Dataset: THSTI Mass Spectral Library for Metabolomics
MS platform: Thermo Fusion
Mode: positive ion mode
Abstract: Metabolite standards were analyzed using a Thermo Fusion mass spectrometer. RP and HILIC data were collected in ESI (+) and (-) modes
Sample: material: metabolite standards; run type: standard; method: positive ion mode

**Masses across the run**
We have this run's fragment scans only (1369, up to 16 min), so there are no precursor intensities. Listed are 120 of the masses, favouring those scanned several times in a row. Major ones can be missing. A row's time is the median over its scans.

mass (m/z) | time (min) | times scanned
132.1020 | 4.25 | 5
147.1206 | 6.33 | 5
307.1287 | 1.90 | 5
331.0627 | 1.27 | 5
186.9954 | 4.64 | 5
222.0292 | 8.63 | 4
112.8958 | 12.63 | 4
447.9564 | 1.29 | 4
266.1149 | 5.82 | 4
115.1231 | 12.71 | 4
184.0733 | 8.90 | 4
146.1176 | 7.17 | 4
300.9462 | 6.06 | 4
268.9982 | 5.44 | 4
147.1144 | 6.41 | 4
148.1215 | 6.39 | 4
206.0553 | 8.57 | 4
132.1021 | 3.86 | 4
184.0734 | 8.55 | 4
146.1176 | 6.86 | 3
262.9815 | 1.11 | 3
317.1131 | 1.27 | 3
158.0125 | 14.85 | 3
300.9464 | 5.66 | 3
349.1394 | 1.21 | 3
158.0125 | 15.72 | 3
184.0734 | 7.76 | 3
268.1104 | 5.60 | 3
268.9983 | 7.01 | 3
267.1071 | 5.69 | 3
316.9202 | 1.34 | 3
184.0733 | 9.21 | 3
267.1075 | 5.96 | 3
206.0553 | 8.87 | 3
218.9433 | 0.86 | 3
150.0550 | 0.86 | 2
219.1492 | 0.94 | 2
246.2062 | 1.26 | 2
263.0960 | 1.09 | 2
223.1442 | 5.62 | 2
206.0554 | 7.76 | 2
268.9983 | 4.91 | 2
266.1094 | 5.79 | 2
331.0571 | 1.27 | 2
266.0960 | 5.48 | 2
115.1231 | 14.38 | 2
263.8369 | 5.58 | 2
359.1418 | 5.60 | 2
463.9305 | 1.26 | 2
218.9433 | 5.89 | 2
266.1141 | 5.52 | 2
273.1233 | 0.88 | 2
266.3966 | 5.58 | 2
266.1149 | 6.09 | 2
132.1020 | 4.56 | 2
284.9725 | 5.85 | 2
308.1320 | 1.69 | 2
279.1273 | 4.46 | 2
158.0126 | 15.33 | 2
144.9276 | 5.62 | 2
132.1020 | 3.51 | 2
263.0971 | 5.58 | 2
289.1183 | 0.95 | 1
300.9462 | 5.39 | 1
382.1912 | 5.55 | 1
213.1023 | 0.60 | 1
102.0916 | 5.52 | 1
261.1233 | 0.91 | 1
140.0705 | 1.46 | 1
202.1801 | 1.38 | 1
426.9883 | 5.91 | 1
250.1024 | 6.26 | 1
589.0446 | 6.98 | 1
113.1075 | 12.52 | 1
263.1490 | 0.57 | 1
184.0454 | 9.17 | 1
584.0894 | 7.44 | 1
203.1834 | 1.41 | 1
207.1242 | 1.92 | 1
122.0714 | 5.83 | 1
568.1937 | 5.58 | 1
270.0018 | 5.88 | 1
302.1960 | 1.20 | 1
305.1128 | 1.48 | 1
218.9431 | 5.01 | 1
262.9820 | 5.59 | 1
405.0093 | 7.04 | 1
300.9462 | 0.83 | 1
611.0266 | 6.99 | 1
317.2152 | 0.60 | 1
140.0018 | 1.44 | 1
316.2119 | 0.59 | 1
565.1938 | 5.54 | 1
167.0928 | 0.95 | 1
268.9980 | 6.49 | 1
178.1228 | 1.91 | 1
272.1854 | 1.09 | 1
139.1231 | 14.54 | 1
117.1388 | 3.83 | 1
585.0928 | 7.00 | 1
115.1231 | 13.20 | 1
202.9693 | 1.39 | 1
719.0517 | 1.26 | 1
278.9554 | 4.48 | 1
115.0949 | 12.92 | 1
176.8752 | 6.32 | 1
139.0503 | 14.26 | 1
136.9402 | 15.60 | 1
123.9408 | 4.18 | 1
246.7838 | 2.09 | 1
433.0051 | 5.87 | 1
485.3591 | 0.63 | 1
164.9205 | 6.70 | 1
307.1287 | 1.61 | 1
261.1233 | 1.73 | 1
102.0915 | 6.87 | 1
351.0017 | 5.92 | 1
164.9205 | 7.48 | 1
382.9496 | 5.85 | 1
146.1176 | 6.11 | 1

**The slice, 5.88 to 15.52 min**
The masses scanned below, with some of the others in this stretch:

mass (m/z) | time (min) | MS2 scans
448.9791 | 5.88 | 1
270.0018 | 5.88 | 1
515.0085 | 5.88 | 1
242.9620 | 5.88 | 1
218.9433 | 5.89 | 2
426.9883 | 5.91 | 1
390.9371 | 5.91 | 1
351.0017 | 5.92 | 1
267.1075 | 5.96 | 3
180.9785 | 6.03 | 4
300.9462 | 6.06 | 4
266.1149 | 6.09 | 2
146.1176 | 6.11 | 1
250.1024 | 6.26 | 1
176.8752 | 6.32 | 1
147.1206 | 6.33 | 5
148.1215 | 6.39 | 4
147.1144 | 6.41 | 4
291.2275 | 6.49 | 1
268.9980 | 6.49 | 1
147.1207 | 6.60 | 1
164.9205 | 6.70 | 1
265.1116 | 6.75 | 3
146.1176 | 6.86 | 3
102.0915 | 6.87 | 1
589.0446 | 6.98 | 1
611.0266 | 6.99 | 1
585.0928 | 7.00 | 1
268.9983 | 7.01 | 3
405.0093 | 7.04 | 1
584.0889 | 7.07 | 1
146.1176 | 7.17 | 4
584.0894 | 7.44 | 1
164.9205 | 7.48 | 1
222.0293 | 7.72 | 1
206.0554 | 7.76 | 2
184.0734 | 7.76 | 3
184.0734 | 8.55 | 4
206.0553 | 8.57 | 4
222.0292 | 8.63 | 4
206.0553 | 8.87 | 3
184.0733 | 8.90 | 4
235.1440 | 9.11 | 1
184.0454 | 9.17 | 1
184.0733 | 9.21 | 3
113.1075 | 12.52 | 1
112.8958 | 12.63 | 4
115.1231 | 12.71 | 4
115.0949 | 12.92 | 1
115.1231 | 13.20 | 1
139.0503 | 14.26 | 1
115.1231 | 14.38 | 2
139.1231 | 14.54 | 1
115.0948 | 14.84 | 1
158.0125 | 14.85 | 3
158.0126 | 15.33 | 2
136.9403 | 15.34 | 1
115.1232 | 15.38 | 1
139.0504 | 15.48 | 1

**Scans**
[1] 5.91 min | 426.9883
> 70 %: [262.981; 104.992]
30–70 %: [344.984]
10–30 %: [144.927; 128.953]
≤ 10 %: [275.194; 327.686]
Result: Reads as inorganic or metal-containing ion. (p = 0.80)

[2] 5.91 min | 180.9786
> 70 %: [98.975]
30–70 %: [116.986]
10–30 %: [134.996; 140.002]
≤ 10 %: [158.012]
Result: Reads as inorganic or metal-containing ion. (p = 0.80)

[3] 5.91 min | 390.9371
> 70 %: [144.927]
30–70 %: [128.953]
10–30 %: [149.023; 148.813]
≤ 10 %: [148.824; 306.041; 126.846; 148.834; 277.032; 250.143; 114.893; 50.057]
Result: Reads as inorganic or metal-containing ion. (p = 0.80)

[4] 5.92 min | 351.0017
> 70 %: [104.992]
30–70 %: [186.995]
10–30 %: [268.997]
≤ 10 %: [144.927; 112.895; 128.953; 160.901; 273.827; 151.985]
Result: Likely salt cluster ion: C8H12O8Na5+. (p = 0.97)

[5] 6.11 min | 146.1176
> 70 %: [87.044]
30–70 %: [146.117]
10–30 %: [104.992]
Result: Composition C7H16NO2+; not identified further. (p = 1.00)

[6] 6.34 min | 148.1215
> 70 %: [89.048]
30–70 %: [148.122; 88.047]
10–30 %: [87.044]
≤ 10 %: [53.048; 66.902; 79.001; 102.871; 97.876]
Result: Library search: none. No formula scored well. Neutral losses: C3H9N to 89.048.

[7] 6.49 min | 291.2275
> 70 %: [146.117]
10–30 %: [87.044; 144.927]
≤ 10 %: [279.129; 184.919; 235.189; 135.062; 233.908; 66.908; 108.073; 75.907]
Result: The ion at 146.117 would be the monomer if this is a proton-bound dimer. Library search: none. Formula candidates: C14H31N2O4+ 0.34. Small ions: 87.044 C4H7O2+.

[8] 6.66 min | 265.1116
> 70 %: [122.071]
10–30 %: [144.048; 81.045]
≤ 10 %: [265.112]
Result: Fragment formulas: 144.048 C6H10NOS+, 122.071 C6H8N3+. Level 2: Thiamine | C12H17N4OS | [M]+ | Cc1ncc(C[n+]2csc(CCO)c2C)c(=N)[nH]1. (Diazines)

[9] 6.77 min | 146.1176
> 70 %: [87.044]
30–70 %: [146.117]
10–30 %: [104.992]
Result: Composition C7H16NO2+; not identified further. This scan alone may not settle the call. (p = 0.98)

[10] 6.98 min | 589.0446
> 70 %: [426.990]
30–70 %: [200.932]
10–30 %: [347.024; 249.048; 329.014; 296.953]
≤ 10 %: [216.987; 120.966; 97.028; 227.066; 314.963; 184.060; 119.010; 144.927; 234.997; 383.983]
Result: Peaks explained: 227.066 C9H11N2O5+, 216.987 C5H7NaO6P+, 97.028 C5H5O2+. Composition C15H24N2NaO17P2+; not identified further.

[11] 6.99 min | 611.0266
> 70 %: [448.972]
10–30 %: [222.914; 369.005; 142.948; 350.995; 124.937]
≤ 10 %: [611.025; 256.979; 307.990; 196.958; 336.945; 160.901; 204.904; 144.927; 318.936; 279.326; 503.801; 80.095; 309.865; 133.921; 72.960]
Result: Reads as inorganic or metal-containing ion. (p = 0.80)

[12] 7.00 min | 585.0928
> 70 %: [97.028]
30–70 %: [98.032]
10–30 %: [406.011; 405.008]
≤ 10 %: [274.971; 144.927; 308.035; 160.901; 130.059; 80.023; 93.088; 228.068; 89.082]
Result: [M+NH4]+ of C15H24N2O17P2; a weak lead is Uridine diphosphate glucose, O=c1nc(O)ccn1C1OC(COP(=O)(O)OP(=O)(O)OC2OC(CO)C(O)C(O)C2O)C(O)C1O or something close to it. (p = 0.55) Class: Pyrimidine nucleotides. The selected precursor is its M+1 isotope peak.

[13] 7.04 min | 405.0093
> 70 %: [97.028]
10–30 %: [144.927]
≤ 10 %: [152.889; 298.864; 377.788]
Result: Tentatively Uridine 5'-diphosphate, O=c1ccn(C2OC(COP(=O)(O)OP(=O)(O)O)C(O)C2O)c(=O)[nH]1 (C9H14N2O12P2, [M+H]+). (p = 0.62). Class: Pyrimidine nucleotides.
Possible structures for C9H14N2O12P2 [M+H]+ (probability): 62% Uridine 5'-diphosphate, O=c1ccn(C2OC(COP(=O)(O)OP(=O)(O)O)C(O)C2O)c(=O)[nH]1; 12% O=c1ccn(C2OC(COP(=O)(O)O)C(OP(=O)(O)O)C2O)c(=O)[nH]1; 5% O=c1cc(P(=O)(O)O)n(C2OC(COP(=O)(O)O)C(O)C2O)c(=O)[nH]1; 21% none of these

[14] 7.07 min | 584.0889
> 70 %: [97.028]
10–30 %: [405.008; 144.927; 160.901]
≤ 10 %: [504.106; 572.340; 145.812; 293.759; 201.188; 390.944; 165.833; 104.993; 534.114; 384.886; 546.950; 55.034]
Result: [M+NH4]+ of C15H24N2O17P2; a weak lead is Uridine diphosphate glucose, O=c1nc(O)ccn1C1OC(COP(=O)(O)OP(=O)(O)OC2OC(CO)C(O)C(O)C2O)C(O)C1O or something close to it. (p = 0.63). Class: Pyrimidine nucleotides.
Possible structures for C15H24N2O17P2 [M+NH4]+ (probability): 43% Uridine diphosphate glucose, O=c1nc(O)ccn1C1OC(COP(=O)(O)OP(=O)(O)OC2OC(CO)C(O)C(O)C2O)C(O)C1O; 8% O=c1ccn(C2OC(COP(=O)(O)OP(=O)(O)OC3OC(C(O)CO)C(O)C3O)C(O)C2O)c(=O)[nH]1; 5% O=c1ccn(C2OC(COP(=O)(O)OP(=O)(O)OC3C(O)C(O)C(O)C(O)C3O)C(O)C2O)c(=O)[nH]1; 4% O=c1ccn(C2OC(COP(=O)(OC3OC(CO)C(O)C(O)C3O)OP(=O)(O)O)C(O)C2O)c(=O)[nH]1; 4% O=c1ccn(C2OC(COP(=O)(O)OP(=O)(O)OCC3(O)OC(CO)C(O)C3O)C(O)C2O)c(=O)[nH]1; 36% none of these

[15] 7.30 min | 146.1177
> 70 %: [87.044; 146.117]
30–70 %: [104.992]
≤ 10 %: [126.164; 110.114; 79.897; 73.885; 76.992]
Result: Composition C7H16NO2+; not identified further. (p = 1.00)

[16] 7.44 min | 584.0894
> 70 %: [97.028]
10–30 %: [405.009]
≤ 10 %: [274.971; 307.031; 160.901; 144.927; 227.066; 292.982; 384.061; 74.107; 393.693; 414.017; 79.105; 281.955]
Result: Peaks explained: 405.009 C9H15N2O12P2+, 97.028 C5H5O2+. Tentative: Uridine diphosphate glucose (C15H24N2O17P2, [M+NH4]+), C1(CO)OC(OP(=O)(O)OP(=O)(O)OCC2OC(n3ccc(O)nc3=O)C(O)C2O)C(O)C(O)C1O, or a close isomer. Class: Nucleosides, nucleotides, and analogues / Pyrimidine nucleotides.

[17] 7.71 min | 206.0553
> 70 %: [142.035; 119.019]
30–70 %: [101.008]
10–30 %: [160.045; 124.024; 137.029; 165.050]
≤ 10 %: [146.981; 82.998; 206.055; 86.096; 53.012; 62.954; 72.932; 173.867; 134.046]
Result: Tentative composition C5H14NNaO4P+. Some main peaks are unassigned, so the spectrum may be mixed.

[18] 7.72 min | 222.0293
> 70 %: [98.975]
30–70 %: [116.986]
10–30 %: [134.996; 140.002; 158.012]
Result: Composition C5H14KNO4P+; not identified further. Another ion of the same compound would help confirm this. (p = 0.93)

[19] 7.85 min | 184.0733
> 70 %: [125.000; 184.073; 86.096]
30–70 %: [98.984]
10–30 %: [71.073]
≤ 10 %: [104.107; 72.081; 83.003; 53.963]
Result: Assigned ions: 125.000 C2H6O4P+, 86.096 C5H12N+. Composition C5H15NO4P+; not identified further. (p = 1.00).
Possible structures for C5H14NO4P [M]+ (probability): 48% Phosphocholine, C[N+](C)(C)CCOP(=O)([O-])O; 52% none of these

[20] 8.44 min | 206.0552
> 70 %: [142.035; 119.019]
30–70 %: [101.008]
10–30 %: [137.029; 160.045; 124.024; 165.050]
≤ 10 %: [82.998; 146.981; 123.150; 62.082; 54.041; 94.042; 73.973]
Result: Tentative composition C5H14NNaO4P+. Some main peaks are unassigned, so the spectrum may be mixed.

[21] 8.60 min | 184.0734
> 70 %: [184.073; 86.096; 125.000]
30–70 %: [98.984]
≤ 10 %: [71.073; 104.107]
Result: Fragments: 125.000 C2H6O4P+, 86.096 C5H12N+. [M]+ of C5H15NO4P, probably Phosphocholine, C[N+](C)(C)CCOP(=O)([O-])O. (p = 0.76).
Possible structures for C5H14NO4P [M]+ (probability): 76% Phosphocholine, C[N+](C)(C)CCOP(=O)([O-])O; 24% none of these

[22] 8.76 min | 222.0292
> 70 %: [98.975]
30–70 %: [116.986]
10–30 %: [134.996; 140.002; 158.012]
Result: Composition C5H14KNO4P+; not identified further. Another ion of the same compound would help confirm this. (p = 0.93)

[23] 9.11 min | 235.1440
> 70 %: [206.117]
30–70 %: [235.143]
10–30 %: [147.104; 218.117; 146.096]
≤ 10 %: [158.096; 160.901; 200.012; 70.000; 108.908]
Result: Peaks explained: 218.117 C13H16NO2+, 206.117 C12H16NO2+, 146.096 C10H12N+. Composition C13H19N2O2+; not identified further. (p = 0.96)

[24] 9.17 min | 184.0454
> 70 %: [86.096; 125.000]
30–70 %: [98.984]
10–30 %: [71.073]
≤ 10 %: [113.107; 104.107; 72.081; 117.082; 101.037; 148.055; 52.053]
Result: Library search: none. No formula scored well.

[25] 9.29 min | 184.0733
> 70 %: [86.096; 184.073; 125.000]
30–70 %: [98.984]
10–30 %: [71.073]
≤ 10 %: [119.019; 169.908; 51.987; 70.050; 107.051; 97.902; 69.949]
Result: Fragment formulas: 125.000 C2H6O4P+, 98.984 H4O4P+, 86.096 C5H12N+. [M]+ of C5H15NO4P, probably Phosphocholine, C[N+](C)(C)CCOP(=O)([O-])O. (p = 0.74).
Possible structures for C5H14NO4P [M]+ (probability): 74% Phosphocholine, C[N+](C)(C)CCOP(=O)([O-])O; 26% none of these

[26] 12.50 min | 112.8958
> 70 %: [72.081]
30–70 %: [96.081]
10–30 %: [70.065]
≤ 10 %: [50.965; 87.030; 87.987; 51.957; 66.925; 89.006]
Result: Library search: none. No formula scored well.

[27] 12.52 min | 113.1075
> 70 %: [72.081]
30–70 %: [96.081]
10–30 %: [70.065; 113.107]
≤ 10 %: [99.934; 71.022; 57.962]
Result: Assigned product ions: 96.081 C6H10N+, 72.081 C4H10N+. Composition C6H13N2+; not identified further. (p = 1.00)

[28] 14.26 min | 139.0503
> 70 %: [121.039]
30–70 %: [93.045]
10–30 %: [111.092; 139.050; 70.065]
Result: C6H7N2O2+; most likely C6H6N2O2 as [M+H]+. No structure assigned. (p = 0.98).
Possible structures for C6H6N2O2 [M+H]+ (probability): 48% Urocanic acid, O=C(O)C=Cc1cnc[nH]1; 7% 2-aminonicotinic acid, Nc1ncccc1C(=O)O; 6% 4-aminonicotinic acid, Nc1ccncc1C(=O)O; 4% Nicoxamat, O=C(NO)c1cccnc1; 35% none of these

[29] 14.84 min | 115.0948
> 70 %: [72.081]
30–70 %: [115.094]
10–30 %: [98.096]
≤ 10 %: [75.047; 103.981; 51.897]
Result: Tentatively Caprolactam, OC1=NCCCCC1 (C6H11NO, [M+H]+). The selected precursor is its M+1 isotope peak. (p = 0.59)

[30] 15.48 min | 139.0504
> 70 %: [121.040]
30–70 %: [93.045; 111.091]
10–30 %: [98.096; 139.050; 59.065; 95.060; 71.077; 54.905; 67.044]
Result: C6H7N2O2+; most likely C6H6N2O2 as [M+H]+. No structure assigned. (p = 0.95).
Possible structures for C6H6N2O2 [M+H]+ (probability): 34% Urocanic acid, O=C(O)C=Cc1cnc[nH]1; 5% 2-aminonicotinic acid, Nc1ncccc1C(=O)O; 61% none of these

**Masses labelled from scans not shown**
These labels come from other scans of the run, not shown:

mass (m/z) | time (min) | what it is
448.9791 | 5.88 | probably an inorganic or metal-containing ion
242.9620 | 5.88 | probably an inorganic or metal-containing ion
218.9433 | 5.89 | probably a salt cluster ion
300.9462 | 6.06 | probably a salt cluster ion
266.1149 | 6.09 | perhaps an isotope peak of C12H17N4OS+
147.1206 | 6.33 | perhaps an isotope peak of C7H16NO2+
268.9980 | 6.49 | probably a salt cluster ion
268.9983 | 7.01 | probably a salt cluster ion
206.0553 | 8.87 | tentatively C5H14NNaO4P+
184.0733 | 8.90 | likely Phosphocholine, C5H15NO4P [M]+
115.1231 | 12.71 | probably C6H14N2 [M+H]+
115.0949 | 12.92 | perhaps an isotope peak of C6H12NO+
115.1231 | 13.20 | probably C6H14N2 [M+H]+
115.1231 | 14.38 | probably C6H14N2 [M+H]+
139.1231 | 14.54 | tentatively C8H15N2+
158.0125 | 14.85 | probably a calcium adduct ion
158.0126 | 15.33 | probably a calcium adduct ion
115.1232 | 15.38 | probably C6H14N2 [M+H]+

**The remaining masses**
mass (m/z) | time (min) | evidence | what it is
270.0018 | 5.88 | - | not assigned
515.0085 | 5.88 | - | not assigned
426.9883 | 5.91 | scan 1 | probably an inorganic or metal-containing ion
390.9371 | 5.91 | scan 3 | probably an inorganic or metal-containing ion
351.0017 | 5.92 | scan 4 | probably a salt cluster ion
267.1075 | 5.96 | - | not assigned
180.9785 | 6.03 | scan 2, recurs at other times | probably an inorganic or metal-containing ion (perhaps background, or a peak's tail)
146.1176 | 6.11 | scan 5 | C7H16NO2+
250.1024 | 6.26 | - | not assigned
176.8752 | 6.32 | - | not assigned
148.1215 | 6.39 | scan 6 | not assigned
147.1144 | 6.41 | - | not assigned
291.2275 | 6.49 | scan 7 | not assigned
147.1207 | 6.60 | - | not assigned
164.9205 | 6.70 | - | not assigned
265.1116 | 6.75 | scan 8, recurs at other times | putatively Thiamine, C12H17N4OS [M]+ (perhaps background, or a peak's tail)
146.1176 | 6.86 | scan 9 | probably C7H16NO2+
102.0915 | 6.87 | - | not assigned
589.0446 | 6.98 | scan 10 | probably C15H24N2NaO17P2+
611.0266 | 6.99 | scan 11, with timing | probably [M+2Na-H]+ of the molecule that gives 584.0889 (tentatively Uridine diphosphate glucose or an isomer)
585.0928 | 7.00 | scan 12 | perhaps an isotope peak of C15H28N3O17P2+
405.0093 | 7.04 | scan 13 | tentatively Uridine 5'-diphosphate, C9H14N2O12P2 [M+H]+
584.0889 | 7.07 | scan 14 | tentatively Uridine diphosphate glucose or an isomer, C15H24N2O17P2 [M+NH4]+
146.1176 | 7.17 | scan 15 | C7H16NO2+
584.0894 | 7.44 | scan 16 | tentatively Uridine diphosphate glucose or an isomer, C15H24N2O17P2 [M+NH4]+
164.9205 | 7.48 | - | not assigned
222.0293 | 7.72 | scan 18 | probably C5H14KNO4P+
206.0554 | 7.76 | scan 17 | tentatively C5H14NNaO4P+ (the spectrum may be mixed)
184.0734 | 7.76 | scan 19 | C5H15NO4P+
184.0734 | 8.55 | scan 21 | likely Phosphocholine, C5H15NO4P [M]+
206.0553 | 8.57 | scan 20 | tentatively C5H14NNaO4P+ (the spectrum may be mixed)
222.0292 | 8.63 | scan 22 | probably C5H14KNO4P+
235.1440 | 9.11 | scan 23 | C13H19N2O2+
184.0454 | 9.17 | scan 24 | not assigned
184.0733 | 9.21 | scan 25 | likely Phosphocholine, C5H15NO4P [M]+
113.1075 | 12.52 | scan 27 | C6H13N2+
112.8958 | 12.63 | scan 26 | not assigned
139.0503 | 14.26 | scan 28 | probably C6H6N2O2 [M+H]+
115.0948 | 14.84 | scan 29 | perhaps an isotope peak of C6H12NO+
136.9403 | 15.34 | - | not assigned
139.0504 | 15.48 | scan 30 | probably C6H6N2O2 [M+H]+

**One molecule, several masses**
- At 7.07 min, 2 masses probably come from one molecule, tentatively Uridine diphosphate glucose or an isomer (C15H24N2O17P2): 584.0889 [M+NH4]+ and 611.0266 [M+2Na-H]+.